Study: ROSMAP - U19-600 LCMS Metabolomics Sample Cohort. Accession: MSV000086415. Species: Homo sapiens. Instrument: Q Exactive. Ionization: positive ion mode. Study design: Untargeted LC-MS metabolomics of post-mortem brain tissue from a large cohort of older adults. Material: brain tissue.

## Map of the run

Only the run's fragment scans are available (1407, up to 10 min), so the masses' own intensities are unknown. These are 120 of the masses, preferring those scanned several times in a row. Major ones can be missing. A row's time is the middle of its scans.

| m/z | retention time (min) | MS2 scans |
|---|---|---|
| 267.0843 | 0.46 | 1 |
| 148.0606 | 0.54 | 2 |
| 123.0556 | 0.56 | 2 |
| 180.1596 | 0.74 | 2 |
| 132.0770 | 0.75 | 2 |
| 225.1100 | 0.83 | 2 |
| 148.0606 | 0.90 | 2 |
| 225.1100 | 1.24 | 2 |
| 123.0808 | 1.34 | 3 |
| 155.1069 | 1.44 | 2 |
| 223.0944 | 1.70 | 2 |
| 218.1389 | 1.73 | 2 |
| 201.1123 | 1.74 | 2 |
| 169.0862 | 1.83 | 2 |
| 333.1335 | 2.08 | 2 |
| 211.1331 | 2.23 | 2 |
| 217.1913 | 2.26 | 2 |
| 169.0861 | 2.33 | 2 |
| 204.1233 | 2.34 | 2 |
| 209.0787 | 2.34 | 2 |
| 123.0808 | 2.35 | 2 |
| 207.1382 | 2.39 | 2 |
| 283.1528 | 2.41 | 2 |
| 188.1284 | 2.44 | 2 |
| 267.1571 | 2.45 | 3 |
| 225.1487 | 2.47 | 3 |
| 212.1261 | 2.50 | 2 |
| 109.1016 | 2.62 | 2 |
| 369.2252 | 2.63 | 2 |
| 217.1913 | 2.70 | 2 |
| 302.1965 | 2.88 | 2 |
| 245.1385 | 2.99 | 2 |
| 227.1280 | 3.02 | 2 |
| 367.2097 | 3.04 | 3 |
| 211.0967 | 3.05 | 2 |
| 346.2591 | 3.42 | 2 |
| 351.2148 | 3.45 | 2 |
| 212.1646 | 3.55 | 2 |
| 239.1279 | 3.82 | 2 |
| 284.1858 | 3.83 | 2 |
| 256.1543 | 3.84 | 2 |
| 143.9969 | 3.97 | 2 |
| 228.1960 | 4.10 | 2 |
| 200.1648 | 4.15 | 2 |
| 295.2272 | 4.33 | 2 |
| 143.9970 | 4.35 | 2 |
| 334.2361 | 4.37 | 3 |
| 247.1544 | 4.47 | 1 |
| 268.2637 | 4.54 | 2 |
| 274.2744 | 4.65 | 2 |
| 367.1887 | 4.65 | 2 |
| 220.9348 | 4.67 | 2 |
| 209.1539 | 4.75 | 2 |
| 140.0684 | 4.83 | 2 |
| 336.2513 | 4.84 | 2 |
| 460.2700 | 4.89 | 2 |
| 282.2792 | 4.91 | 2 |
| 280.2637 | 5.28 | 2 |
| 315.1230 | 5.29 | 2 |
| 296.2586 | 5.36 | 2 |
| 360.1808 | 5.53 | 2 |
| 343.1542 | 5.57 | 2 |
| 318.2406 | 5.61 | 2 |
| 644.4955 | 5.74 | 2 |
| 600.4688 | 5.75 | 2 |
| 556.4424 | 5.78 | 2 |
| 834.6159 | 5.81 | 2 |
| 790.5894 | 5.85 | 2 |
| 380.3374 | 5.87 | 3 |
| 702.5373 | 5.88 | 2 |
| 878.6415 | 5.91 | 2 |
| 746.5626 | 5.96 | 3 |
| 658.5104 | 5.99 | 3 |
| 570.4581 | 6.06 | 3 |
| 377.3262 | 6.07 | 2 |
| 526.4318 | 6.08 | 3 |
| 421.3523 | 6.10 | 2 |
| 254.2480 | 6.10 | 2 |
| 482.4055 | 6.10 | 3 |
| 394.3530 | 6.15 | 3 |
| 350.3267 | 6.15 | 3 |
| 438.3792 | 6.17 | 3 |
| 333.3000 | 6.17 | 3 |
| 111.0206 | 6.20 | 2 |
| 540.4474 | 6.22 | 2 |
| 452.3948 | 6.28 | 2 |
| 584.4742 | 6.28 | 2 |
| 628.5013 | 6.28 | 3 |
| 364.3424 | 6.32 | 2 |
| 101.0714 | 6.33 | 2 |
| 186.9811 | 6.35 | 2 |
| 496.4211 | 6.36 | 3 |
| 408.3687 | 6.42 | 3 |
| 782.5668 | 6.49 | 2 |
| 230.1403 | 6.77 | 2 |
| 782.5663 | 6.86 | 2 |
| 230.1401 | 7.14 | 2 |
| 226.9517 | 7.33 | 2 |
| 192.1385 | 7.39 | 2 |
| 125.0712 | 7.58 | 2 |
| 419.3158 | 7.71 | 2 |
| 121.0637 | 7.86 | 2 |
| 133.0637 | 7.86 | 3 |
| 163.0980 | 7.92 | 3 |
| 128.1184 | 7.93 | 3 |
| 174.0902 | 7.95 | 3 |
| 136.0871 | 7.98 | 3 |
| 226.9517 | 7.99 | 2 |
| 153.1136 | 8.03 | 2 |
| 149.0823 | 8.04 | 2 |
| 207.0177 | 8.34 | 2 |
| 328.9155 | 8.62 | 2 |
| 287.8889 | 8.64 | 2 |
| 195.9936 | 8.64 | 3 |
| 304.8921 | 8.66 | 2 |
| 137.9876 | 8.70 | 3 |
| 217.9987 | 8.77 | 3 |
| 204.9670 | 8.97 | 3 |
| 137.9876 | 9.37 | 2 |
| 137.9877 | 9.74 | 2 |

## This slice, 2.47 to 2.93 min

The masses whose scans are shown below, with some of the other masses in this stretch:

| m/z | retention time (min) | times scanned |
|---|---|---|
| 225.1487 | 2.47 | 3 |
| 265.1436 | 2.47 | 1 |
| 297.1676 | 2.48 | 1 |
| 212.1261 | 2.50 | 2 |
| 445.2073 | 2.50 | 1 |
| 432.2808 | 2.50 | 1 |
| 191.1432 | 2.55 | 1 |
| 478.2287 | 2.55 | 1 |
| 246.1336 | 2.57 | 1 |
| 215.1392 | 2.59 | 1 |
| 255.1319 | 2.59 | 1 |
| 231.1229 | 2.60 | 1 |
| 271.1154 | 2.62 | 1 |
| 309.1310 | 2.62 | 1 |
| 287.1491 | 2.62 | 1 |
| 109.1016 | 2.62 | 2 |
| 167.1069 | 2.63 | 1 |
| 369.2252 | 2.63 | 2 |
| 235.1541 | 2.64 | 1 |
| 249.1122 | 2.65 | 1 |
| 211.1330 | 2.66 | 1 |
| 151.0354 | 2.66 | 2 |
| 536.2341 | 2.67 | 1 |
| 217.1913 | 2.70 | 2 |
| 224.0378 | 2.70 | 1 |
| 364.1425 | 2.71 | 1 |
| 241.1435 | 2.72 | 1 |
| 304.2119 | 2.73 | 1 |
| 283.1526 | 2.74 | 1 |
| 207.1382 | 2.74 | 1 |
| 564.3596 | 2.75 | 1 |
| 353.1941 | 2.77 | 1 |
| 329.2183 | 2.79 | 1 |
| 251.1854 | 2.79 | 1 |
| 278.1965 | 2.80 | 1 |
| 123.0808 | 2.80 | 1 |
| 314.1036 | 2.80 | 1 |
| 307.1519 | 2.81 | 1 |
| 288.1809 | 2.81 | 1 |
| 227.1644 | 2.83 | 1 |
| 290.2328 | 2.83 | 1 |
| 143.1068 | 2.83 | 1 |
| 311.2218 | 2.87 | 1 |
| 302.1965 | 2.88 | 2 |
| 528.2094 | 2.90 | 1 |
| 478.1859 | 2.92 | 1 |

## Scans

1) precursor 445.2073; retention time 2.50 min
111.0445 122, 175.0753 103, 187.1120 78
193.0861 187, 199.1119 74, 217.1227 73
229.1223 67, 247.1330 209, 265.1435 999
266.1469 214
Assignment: Tentatively dihydrophaseic acid 4-O-glucoside, CC(C=CC1(O)C2(C)COC1(C)CC(OC1OC(CO)C(O)C(O)C1O)C2)=CC(=O)O or a related isomer (C21H32O10, [M+H]+). Estimated probability 0.69. Class: Prenol lipids.
Annotated peaks: m/z 111.0445 C6H7O2+ | m/z 175.0753 C11H11O2+ | m/z 187.1120 C13H15O+ | m/z 193.0861 C11H13O3+ | m/z 199.1119 C14H15O+ | m/z 217.1227 C14H17O2+ | m/z 229.1223 C15H17O2+ | m/z 247.1330 C15H19O3+ | m/z 265.1435 C15H21O4+

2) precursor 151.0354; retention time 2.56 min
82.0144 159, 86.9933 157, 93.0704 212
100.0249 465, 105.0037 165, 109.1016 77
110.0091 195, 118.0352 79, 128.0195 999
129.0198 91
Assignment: Reads as magnesium adduct ion (MgC5H7N2O2+). Estimated probability 0.79.

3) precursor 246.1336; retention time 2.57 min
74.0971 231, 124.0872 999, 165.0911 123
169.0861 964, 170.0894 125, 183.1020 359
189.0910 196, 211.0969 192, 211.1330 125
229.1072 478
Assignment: The ion is C11H20NO5+. Estimated probability 0.97.
Annotated peaks: m/z 165.0911 C10H13O2+ | m/z 169.0861 C9H13O3+ | m/z 183.1020 C10H15O3+ | m/z 211.0969 C11H15O4+ | m/z 229.1072 C11H17O5+

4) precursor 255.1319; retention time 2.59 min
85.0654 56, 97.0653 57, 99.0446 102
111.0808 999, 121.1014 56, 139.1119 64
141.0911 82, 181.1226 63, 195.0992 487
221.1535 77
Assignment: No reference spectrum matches. No confident formula. Small ions: 141.0911 C8H13O2+, 111.0808 C7H11O+, 99.0446 C5H7O2+, 97.0653 C6H9O+, 85.0654 C5H9O+.

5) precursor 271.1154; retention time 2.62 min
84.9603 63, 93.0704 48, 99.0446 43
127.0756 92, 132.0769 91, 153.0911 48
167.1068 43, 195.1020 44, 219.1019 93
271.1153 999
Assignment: The ion is C11H20NaO6+. Another ion of the same compound would help confirm this. Estimated probability 0.97.
Annotated peaks: m/z 93.0704 C7H9+ | m/z 99.0446 C5H7O2+ | m/z 127.0756 C7H11O2+ | m/z 153.0911 C9H13O2+ | m/z 167.1068 C10H15O2+ | m/z 195.1020 C11H15O3+ | m/z 271.1153 C11H20NaO6+ precursor

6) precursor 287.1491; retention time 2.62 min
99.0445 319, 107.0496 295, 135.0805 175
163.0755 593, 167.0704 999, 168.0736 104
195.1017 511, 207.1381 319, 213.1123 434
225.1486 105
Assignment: Likely formula C14H22O6 ([M+H]+, ion C14H23O6+). Estimated probability 0.84.
Possible structures for C14H22O6 [M+H]+ (probability): COc1cc(CCCO)cc(OC)c1OC(CO)CO, p=13% | something else, p=87%
Annotated peaks: m/z 99.0445 C5H7O2+ | m/z 107.0496 C7H7O+ | m/z 135.0805 C9H11O+ | m/z 167.0704 C9H11O3+ | m/z 195.1017 C11H15O3+ | m/z 207.1381 C13H19O2+ | m/z 213.1123 C11H17O4+ | m/z 225.1486 C13H21O3+

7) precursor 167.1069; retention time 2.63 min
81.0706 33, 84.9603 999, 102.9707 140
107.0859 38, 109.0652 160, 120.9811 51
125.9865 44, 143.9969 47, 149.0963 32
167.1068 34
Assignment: Likely formula C10H14O2 ([M+H]+, ion C10H15O2+). Some main peaks are unassigned, so the spectrum may be mixed.

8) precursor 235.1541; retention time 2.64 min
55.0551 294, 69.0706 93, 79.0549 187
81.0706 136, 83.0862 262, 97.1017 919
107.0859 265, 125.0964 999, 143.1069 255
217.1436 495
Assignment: Tentatively the lipid MG 8:0;O (C11H22O5, [M+H]+). Estimated probability 0.76.
Annotated peaks: m/z 55.0551 C4H7+ | m/z 69.0706 C5H9+ | m/z 79.0549 C6H7+ | m/z 81.0706 C6H9+ | m/z 83.0862 C6H11+ | m/z 97.1017 C7H13+ | m/z 107.0859 C8H11+ | m/z 125.0964 C8H13O+ | m/z 143.1069 C8H15O2+ | m/z 217.1436 C11H21O4+

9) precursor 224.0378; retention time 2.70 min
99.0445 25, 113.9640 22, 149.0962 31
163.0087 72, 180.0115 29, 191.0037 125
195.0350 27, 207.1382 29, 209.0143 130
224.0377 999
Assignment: Likely formula C10H9NO3S ([M+H]+, ion C10H10NO3S+). Estimated probability 0.86.
Annotated peaks: m/z 99.0445 C5H7O2+ | m/z 113.9640 C3NO2S+ | m/z 163.0087 C8H5NOS+• | m/z 180.0115 C8H6NO2S+ | m/z 191.0037 C9H5NO2S+• | m/z 195.0350 C9H9NO2S+• | m/z 209.0143 C9H7NO3S+• | m/z 224.0377 C10H10NO3S+ precursor

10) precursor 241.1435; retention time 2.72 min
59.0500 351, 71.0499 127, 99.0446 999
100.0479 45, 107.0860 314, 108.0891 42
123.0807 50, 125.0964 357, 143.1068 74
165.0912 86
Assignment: Likely formula C13H20O4 ([M+H]+, ion C13H21O4+). Estimated probability 0.86.
Possible structures for C13H20O4 [M+H]+ (probability): 6,6-dimethylundecane-2,5,7,10-tetrone, CC(=O)CCC(=O)C(C)(C)C(=O)CCC(C)=O (in silico), p=13% | tridecane-2,5,9,12-tetrone, CC(=O)CCC(=O)CCCC(=O)CCC(C)=O, p=8% | CC12CCC3(OO1)C(C)(C)CCC(=O)C3(C)O2, p=3% | something else, p=76%
Annotated peaks: m/z 59.0500 C3H7O+ | m/z 71.0499 C4H7O+ | m/z 99.0446 C5H7O2+ | m/z 107.0860 C8H11+ | m/z 123.0807 C8H11O+ | m/z 125.0964 C8H13O+ | m/z 143.1068 C8H15O2+ | m/z 165.0912 C10H13O2+

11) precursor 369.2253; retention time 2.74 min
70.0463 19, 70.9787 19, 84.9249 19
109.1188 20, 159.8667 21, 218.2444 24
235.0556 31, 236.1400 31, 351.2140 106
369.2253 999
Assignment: Best ion formula, uncertain: C18H34NaO6+. This scan alone may not settle the call.

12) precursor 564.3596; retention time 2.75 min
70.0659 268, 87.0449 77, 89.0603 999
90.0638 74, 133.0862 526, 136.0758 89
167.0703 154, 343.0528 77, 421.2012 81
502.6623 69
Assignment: The ion is C24H54NO13+. This scan alone may not settle the call. Estimated probability 0.97.
Annotated peaks: m/z 87.0449 C4H7O2+ | m/z 89.0603 C4H9O2+ | m/z 133.0862 C6H13O3+ | m/z 167.0703 C9H11O3+

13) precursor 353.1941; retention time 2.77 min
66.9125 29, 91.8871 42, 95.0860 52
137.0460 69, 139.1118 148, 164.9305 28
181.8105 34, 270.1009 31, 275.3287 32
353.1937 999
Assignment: Best ion formula, uncertain: C17H30NaO6+. This scan alone may not settle the call.

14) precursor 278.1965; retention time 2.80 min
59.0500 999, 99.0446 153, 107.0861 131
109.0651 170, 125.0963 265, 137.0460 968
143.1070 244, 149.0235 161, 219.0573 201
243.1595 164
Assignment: Likely formula C13H24O5 ([M+NH4]+, ion C13H28NO5+). Estimated probability 0.84.
Annotated peaks: m/z 59.0500 C3H7O+ | m/z 99.0446 C5H7O2+ | m/z 107.0861 C8H11+ | m/z 109.0651 C7H9O+ | m/z 125.0963 C8H13O+ | m/z 143.1070 C8H15O2+ | m/z 243.1595 C13H23O4+

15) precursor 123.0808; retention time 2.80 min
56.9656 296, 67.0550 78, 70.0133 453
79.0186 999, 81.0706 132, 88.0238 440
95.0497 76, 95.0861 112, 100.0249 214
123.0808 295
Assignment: Likely formula C8H10O ([M+H]+, ion C8H11O+).

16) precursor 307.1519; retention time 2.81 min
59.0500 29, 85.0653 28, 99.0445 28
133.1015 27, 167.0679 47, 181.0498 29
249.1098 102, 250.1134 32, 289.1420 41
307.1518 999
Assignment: Best ion formula, uncertain: C15H24NaO5+. Estimated probability 0.86.
Annotated peaks: m/z 59.0500 C3H7O+ | m/z 85.0653 C5H9O+ | m/z 99.0445 C5H7O2+ | m/z 133.1015 C10H13+ | m/z 167.0679 C7H12NaO3+ | m/z 181.0498 C9H9O4+ | m/z 249.1098 C12H18NaO4+ | m/z 289.1420 C15H22NaO4+ | m/z 307.1518 C15H24NaO5+ precursor

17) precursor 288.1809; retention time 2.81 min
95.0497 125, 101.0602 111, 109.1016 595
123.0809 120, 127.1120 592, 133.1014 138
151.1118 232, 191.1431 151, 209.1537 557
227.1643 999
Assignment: Likely formula C14H22O5 ([M+NH4]+, ion C14H26NO5+). Estimated probability 0.77.
Annotated peaks: m/z 95.0497 C6H7O+ | m/z 101.0602 C5H9O2+ | m/z 109.1016 C8H13+ | m/z 123.0809 C8H11O+ | m/z 127.1120 C8H15O+ | m/z 133.1014 C10H13+ | m/z 151.1118 C10H15O+ | m/z 191.1431 C13H19O+ | m/z 209.1537 C13H21O2+ | m/z 227.1643 C13H23O3+

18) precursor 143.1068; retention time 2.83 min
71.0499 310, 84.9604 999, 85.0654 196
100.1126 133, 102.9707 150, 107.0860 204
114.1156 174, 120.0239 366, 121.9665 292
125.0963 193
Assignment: Best ion formula, uncertain: C8H15O2+. Some main peaks are unassigned, so the spectrum may be mixed.

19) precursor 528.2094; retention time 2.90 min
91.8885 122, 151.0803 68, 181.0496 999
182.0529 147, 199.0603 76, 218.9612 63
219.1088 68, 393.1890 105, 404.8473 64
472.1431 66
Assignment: Likely formula C24H30O12 ([M+NH4]+, ion C24H34NO12+). Estimated probability 0.86. Class: Tannins. This scan alone may not settle the call.
Annotated peaks: m/z 181.0496 C9H9O4+ | m/z 199.0603 C9H11O5+

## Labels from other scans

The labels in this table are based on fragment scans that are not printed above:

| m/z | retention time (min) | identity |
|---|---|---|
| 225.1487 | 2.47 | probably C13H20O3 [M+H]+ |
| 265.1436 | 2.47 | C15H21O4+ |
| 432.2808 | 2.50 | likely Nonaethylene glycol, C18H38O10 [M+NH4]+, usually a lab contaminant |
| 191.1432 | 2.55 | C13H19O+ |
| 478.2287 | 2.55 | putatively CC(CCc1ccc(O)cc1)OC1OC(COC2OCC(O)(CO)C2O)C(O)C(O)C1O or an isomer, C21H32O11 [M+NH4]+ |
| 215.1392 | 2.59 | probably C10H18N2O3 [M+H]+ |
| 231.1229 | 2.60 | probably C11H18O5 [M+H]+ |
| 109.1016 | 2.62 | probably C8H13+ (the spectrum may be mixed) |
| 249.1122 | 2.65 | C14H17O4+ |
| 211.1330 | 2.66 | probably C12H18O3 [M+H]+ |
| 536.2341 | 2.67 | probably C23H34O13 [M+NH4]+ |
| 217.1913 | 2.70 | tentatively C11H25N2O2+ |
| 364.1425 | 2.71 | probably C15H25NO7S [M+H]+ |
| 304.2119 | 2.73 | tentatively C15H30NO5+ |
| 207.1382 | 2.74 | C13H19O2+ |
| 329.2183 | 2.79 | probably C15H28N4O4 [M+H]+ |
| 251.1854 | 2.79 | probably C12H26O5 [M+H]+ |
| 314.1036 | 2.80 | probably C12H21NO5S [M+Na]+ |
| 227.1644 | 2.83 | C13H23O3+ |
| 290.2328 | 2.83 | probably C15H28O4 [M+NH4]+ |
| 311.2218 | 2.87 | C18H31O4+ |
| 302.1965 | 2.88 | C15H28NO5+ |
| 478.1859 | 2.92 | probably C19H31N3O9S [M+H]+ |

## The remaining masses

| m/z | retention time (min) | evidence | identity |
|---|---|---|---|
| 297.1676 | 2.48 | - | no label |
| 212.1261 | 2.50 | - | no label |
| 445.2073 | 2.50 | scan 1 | tentatively dihydrophaseic acid 4-O-glucoside or an isomer, C21H32O10 [M+H]+ |
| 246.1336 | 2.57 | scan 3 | C11H20NO5+ |
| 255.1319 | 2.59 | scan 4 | no label |
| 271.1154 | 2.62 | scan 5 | probably C11H20NaO6+ |
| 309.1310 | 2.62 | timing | probably [M+Na]+ of the molecule that gives 287.1491 (C14H22O6) |
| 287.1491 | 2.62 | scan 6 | probably C14H22O6 [M+H]+ |
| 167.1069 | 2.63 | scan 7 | probably C10H14O2 [M+H]+ (the spectrum may be mixed) |
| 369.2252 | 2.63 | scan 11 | tentatively C18H34NaO6+ |
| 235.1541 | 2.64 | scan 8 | tentatively MG 8:0;O, C11H22O5 [M+H]+ |
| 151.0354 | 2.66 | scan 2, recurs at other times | probably a magnesium adduct ion (perhaps background, or a peak's tail) |
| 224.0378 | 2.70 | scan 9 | probably C10H9NO3S [M+H]+ |
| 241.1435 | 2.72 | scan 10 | probably C13H20O4 [M+H]+ |
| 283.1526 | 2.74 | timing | probably [M+Na]+ of the molecule that gives 278.1965 (C13H24O5) |
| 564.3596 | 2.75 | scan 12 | probably C24H54NO13+ |
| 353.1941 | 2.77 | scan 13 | tentatively C17H30NaO6+ |
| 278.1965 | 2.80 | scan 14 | probably C13H24O5 [M+NH4]+ |
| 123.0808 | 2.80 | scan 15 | probably C8H10O [M+H]+ |
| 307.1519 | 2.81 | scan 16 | tentatively C15H24NaO5+ |
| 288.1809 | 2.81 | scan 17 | probably C14H22O5 [M+NH4]+ |
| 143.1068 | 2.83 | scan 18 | tentatively C8H15O2+ (the spectrum may be mixed) |
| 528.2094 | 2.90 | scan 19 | probably C24H30O12 [M+NH4]+ |

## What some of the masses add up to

- At 2.62 min, 2 masses probably come from one molecule, C14H22O6: 287.1491 [M+H]+ and 309.1310 [M+Na]+.
- At 2.80 min, 2 masses probably come from one molecule, C13H24O5: 278.1965 [M+NH4]+ and 283.1526 [M+Na]+.